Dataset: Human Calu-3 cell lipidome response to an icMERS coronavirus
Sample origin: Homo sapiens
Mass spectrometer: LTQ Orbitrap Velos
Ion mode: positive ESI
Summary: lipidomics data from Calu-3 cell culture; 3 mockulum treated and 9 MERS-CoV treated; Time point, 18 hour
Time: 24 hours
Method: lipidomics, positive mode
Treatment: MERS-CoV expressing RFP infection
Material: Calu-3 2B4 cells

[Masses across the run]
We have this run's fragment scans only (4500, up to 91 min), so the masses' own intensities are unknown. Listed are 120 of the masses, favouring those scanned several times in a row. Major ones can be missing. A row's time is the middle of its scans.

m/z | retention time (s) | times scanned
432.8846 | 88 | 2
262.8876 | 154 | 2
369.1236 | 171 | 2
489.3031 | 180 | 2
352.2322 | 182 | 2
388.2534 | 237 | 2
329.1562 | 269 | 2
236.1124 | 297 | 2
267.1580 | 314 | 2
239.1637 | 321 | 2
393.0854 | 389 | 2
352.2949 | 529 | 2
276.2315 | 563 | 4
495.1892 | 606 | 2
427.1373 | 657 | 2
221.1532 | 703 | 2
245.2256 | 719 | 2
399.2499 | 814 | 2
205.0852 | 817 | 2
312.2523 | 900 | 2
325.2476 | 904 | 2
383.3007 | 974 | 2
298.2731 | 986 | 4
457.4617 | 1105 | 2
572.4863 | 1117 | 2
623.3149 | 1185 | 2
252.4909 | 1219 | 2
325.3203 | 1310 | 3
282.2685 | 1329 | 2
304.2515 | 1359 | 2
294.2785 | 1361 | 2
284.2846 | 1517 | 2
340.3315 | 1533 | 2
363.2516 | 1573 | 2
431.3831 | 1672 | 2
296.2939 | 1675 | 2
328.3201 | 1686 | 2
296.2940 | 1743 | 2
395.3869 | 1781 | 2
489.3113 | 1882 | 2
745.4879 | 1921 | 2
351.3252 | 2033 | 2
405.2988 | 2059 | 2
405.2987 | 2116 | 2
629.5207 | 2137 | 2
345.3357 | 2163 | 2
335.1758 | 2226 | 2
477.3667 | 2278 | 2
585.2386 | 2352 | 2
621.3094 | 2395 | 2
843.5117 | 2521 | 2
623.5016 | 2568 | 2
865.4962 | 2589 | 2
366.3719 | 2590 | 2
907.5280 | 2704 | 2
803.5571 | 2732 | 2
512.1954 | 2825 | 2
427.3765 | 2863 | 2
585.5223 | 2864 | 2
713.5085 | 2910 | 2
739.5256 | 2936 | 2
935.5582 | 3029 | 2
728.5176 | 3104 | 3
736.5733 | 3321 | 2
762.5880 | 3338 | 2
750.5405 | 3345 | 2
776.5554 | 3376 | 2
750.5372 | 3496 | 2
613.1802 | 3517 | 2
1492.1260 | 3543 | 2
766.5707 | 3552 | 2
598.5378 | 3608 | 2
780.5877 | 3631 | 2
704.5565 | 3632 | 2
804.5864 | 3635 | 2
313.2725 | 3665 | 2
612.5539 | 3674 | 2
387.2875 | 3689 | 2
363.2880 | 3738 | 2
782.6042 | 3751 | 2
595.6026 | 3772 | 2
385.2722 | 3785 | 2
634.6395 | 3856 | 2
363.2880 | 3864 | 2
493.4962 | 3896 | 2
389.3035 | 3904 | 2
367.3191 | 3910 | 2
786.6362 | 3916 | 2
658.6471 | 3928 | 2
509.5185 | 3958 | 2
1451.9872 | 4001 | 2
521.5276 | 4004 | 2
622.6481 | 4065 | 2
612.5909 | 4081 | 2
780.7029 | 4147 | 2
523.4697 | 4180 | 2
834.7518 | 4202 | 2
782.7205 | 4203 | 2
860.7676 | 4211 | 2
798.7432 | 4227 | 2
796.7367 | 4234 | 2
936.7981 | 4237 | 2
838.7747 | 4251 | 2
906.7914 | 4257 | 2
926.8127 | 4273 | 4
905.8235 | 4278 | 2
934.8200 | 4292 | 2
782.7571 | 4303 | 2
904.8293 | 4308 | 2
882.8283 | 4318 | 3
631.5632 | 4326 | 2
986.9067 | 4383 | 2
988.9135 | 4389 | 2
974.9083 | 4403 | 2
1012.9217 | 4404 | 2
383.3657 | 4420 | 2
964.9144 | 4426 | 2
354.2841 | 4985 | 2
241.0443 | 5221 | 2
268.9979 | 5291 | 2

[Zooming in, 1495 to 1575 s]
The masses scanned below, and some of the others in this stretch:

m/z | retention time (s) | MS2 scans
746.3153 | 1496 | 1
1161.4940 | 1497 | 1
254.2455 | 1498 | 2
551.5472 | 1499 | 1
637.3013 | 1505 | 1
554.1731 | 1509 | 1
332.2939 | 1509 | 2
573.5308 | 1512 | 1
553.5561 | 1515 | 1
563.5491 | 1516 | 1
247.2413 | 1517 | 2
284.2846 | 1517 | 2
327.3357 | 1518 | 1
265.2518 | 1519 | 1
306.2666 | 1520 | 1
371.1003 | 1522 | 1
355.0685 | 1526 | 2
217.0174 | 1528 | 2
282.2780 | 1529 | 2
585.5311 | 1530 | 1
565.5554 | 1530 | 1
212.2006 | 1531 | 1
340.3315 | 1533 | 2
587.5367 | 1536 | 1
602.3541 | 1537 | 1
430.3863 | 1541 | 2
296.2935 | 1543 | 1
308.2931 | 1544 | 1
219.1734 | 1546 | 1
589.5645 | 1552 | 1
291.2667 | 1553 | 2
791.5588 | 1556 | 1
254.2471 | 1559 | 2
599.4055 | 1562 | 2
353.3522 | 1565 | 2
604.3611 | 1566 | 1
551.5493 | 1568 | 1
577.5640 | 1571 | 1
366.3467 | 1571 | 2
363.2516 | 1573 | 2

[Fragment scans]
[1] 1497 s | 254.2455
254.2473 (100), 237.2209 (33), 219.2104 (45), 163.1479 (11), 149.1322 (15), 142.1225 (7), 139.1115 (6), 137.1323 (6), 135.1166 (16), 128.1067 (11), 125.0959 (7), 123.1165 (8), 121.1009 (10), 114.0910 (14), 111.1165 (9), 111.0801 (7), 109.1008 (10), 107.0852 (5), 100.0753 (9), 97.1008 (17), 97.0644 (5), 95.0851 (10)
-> Tentatively the lipid FA 16:1 amide (C16H31NO, [M+H]+).
Annotated peaks:
m/z 254.2473 C16H32NO+ precursor
m/z 237.2209 C16H29O+
m/z 219.2104 C16H27+
m/z 142.1225 C8H16NO+
m/z 139.1115 C9H15O+
m/z 137.1323 C10H17+
m/z 135.1166 C10H15+
m/z 128.1067 C7H14NO+
m/z 125.0959 C8H13O+
m/z 123.1165 C9H15+
m/z 121.1009 C9H13+
m/z 114.0910 C6H12NO+
m/z 111.1165 C8H15+
m/z 111.0801 C7H11O+
m/z 109.1008 C8H13+
m/z 107.0852 C8H11+
m/z 100.0753 C5H10NO+
m/z 97.1008 C7H13+
m/z 97.0644 C6H9O+
m/z 95.0851 C7H11+

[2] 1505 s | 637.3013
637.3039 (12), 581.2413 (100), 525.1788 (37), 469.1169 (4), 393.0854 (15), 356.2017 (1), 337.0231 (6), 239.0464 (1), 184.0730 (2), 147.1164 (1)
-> Neutral losses: C4H8 to 581.2413. Formula candidates: C27H50NaO15+, score 0.68. The first would be C27H50O15 as [M+Na]+. If C27H50NaO15+: assigned product ions: 581.2413 C23H42NaO15+, 525.1788 C19H34NaO15+, 469.1169 C15H26NaO15+, 393.0854 C11H21O15+. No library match.

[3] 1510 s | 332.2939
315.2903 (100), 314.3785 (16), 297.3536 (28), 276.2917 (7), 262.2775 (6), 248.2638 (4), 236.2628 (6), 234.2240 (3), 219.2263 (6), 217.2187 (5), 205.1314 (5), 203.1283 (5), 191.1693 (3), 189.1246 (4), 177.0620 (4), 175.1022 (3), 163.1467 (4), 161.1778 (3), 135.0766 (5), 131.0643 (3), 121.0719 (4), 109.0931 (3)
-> Best ion formula, uncertain: C22H38NO+.
Annotated peaks:
m/z 315.2903 C22H37N+•

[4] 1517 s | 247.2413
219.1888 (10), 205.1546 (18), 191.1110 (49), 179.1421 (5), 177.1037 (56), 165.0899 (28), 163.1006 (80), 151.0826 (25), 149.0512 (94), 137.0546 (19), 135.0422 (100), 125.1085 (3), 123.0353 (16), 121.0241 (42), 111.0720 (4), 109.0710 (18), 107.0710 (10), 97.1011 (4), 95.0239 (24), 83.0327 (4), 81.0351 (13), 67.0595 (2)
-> Composition C18H31+; not identified further. This scan alone may not settle the call. Some main peaks are unassigned, so the spectrum may be mixed.

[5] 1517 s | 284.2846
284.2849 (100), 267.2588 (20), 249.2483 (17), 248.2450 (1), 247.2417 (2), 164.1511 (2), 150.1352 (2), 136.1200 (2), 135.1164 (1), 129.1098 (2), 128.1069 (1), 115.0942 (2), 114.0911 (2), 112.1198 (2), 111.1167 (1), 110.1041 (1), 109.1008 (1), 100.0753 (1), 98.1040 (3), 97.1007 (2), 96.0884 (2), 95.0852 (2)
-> Neutral losses: NH3 to 267.2588, H2O + NH3 to 249.2483. No confident formula. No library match.

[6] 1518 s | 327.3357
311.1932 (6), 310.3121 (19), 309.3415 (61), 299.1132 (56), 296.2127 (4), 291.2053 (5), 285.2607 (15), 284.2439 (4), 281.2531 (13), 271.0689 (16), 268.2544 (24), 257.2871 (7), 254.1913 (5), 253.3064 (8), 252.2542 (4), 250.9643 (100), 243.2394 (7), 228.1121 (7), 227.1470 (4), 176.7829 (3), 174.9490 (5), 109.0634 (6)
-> Best ion formula, uncertain: C20H43N2O+. This scan alone may not settle the call.

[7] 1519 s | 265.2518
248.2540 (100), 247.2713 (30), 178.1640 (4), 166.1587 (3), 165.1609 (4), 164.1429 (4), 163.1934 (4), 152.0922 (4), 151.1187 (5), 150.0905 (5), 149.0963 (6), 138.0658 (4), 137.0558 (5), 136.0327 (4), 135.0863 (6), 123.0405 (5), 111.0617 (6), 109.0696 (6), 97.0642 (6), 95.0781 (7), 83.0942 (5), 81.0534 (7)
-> Composition C18H33O+; not identified further. This scan alone may not settle the call.

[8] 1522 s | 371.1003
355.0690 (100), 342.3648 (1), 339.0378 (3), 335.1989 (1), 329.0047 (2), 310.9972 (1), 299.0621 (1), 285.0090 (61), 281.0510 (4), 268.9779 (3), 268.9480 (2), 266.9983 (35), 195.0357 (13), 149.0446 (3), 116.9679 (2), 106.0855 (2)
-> Reads as siloxane background ion.

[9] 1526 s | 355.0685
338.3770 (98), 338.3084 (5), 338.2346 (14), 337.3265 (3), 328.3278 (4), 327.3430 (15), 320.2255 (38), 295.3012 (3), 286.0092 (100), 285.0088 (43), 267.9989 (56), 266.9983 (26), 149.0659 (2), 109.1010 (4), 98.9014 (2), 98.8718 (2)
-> Reads as siloxane background ion. This scan alone may not settle the call.

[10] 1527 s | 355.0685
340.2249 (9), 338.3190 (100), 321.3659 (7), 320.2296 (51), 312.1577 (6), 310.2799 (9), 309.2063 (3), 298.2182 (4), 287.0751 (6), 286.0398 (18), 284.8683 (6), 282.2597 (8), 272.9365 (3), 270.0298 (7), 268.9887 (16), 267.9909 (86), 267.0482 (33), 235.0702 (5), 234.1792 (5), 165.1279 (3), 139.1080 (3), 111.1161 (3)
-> Reads as inorganic or metal-containing ion. This scan alone may not settle the call.

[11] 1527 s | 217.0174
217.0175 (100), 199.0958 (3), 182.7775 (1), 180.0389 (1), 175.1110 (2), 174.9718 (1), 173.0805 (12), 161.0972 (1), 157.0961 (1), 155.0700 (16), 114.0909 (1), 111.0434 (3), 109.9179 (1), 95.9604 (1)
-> No confident formula. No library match.

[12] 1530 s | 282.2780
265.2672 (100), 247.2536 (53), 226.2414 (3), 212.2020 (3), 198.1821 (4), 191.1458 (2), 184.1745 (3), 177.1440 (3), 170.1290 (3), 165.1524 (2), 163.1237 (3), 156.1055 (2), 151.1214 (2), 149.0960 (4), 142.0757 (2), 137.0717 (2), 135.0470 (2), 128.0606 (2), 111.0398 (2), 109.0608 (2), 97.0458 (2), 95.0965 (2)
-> Composition C18H36NO+; not identified further. This scan alone may not settle the call. Some main peaks are unassigned, so the spectrum may be mixed.

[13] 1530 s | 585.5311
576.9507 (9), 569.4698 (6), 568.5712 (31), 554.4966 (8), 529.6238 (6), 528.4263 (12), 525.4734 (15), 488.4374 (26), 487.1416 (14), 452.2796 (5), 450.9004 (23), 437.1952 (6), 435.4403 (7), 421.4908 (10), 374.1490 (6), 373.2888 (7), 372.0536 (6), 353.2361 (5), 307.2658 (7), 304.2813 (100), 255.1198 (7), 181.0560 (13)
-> Composition C36H70N2NaO2+; not identified further. This ion alone may not settle the call.

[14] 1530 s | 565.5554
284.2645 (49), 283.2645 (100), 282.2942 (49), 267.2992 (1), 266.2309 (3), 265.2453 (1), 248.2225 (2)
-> Best ion formula, uncertain: C36H71N2O2+. What was isolated is the M+2 isotope of that ion.

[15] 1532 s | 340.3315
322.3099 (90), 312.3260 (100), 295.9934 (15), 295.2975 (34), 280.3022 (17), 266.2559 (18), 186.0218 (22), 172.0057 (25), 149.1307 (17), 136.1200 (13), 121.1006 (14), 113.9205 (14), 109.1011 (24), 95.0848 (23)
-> Small ions: 121.1006 C9H13+, 109.1011 C8H13+, 95.0848 C7H11+. No confident formula. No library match.

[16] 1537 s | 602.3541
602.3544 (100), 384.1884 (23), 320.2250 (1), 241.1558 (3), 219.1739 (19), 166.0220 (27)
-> Likely Cn1c(=O)n(Cc2cc(C(C)(C)C)c(O)c(C(C)(C)C)c2)c(=O)n(Cc2cc(C(C)(C)C)c(O)c(C(C)(C)C)c2)c1=O (C34H49N3O5, [M+Na]+). Likely class: Benzene and substituted derivatives.
Annotated peaks:
m/z 602.3544 C34H49N3NaO5+ precursor
m/z 384.1884 C19H27N3NaO4+
m/z 241.1558 C15H22NaO+
m/z 219.1739 C15H23O+ (piece *Cc1cc(C(C)(C)C)c(O)c(C(C)(C)C)c1)
m/z 166.0220 C4H5N3NaO3+
Chance of each structure for C34H49N3O5 [M+Na]+:
Cn1c(=O)n(Cc2cc(C(C)(C)C)c(O)c(C(C)(C)C)c2)c(=O)n(Cc2cc(C(C)(C)C)c(O)c(C(C)(C)C)c2)c1=O, p=0.77
something else, p=0.23

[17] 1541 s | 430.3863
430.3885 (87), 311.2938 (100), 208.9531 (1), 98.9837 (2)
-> Best ion formula, uncertain: C25H52NO4+. This scan alone may not settle the call.
Annotated peaks:
m/z 430.3885 C25H52NO4+ precursor
m/z 311.2938 C20H39O2+

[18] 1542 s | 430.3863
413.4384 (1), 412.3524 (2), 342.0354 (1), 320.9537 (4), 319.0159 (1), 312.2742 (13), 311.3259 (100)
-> Best ion formula, uncertain: C25H52NO4+. This scan alone may not settle the call. Some main peaks are unassigned, so the spectrum may be mixed.

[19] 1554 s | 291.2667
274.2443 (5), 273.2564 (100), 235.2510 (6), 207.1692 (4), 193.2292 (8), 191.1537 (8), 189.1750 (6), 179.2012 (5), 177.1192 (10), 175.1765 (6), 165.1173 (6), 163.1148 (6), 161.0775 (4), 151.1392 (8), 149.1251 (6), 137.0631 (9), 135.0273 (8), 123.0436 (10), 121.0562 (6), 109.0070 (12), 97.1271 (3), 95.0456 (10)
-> Best ion formula, uncertain: C20H35O+.
Annotated peaks:
m/z 273.2564 C20H33+
Chance of each structure for C20H34O [M+H]+:
Manoyl oxide, C=CC1(C)CCC2C(C)(CCC3C(C)(C)CCCC32C)O1, p=0.14
something else, p=0.86

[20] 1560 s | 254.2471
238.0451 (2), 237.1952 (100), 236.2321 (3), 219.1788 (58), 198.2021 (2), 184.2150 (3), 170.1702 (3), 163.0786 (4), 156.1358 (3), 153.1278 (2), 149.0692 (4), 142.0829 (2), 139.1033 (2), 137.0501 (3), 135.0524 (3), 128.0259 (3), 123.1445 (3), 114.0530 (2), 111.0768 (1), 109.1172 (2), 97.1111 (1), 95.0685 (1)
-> Composition C16H32NO+; not identified further. This scan alone may not settle the call. Some main peaks are unassigned, so the spectrum may be mixed.

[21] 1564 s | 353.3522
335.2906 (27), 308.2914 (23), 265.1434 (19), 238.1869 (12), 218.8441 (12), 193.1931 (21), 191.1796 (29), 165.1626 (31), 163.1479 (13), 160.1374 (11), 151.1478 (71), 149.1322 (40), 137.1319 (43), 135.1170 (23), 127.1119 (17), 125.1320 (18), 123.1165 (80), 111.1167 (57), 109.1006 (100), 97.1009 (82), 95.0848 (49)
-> Small ions: 165.1626 C12H21+, 151.1478 C11H19+, 149.1322 C11H17+, 137.1319 C10H17+, 135.1170 C10H15+, 127.1119 C8H15O+, 125.1320 C9H17+, 123.1165 C9H15+, 111.1167 C8H15+, 109.1006 C8H13+, 97.1009 C7H13+, 95.0848 C7H11+. Formula candidates: C22H45N2O+, score 0.41. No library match.

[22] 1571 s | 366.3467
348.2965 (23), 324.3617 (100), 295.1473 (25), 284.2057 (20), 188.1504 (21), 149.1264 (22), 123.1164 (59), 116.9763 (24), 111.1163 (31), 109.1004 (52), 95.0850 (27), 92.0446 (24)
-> Small ions: 123.1164 C9H15+, 111.1163 C8H15+, 109.1004 C8H13+, 95.0850 C7H11+. No confident formula. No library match.

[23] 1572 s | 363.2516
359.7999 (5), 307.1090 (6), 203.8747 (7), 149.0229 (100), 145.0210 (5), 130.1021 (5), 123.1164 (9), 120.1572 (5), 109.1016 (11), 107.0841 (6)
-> [M+H]+ of C22H34O4; a weak lead is Diheptyl phthalate, CCCCCCCOC(=O)c1ccccc1C(=O)OCCCCCCC or something close to it. Likely class: Benzene and substituted derivatives. This scan alone may not settle the call.
Annotated peaks:
m/z 149.0229 C8H5O3+
m/z 123.1164 C9H15+
m/z 109.1016 C8H13+
Chance of each structure for C22H34O4 [M+H]+:
Diheptyl phthalate, CCCCCCCOC(=O)c1ccccc1C(=O)OCCCCCCC, p=0.28
Diisoheptyl phthalate, CC(C)CCCCOC(=O)c1ccccc1C(=O)OCCCCC(C)C, p=0.07
something else, p=0.65

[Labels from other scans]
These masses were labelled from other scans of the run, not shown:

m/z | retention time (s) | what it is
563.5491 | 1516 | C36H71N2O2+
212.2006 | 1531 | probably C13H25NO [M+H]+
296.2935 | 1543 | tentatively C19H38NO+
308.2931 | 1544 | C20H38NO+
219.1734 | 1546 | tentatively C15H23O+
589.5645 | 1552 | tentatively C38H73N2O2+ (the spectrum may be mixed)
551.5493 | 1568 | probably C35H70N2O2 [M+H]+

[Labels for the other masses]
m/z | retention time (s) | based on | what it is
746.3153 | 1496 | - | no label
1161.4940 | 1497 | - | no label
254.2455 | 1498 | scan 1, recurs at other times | tentatively FA 16:1 amide, C16H31NO [M+H]+ (perhaps background, or a peak's tail)
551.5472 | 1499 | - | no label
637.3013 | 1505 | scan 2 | no label
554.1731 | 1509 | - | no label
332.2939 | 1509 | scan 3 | tentatively C22H38NO+
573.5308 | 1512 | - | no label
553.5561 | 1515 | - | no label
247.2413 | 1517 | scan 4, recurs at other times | probably C18H31+ (the spectrum may be mixed) (perhaps background, or a peak's tail)
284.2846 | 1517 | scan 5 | no label
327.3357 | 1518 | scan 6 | tentatively C20H43N2O+
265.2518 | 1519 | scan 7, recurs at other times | probably C18H33O+ (perhaps background, or a peak's tail)
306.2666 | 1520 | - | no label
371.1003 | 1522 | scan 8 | probably a siloxane background ion
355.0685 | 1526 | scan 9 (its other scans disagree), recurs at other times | probably a siloxane background ion (perhaps background, or a peak's tail)
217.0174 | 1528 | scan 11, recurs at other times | no label (perhaps background, or a peak's tail)
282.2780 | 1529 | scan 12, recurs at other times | probably C18H36NO+ (the spectrum may be mixed) (perhaps background, or a peak's tail)
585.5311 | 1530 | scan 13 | probably C36H70N2NaO2+
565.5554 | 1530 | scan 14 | perhaps an isotope peak of C36H71N2O2+
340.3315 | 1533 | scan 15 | no label
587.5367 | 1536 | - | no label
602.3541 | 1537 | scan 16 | likely Cn1c(=O)n(Cc2cc(C(C)(C)C)c(O)c(C(C)(C)C)c2)c(=O)n(Cc2cc(C(C)(C)C)c(O)c(C(C)(C)C)c2)c1=O, C34H49N3O5 [M+Na]+, usually a lab contaminant
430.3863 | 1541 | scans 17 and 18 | tentatively C25H52NO4+
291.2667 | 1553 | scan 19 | tentatively C20H35O+
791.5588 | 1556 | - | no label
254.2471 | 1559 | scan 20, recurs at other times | probably C16H32NO+ (the spectrum may be mixed) (perhaps background, or a peak's tail)
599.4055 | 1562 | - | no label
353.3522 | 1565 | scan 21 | no label
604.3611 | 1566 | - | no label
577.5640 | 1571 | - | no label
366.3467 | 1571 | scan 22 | no label
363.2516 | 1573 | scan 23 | tentatively Diheptyl phthalate or an isomer, C22H34O4 [M+H]+, usually a lab contaminant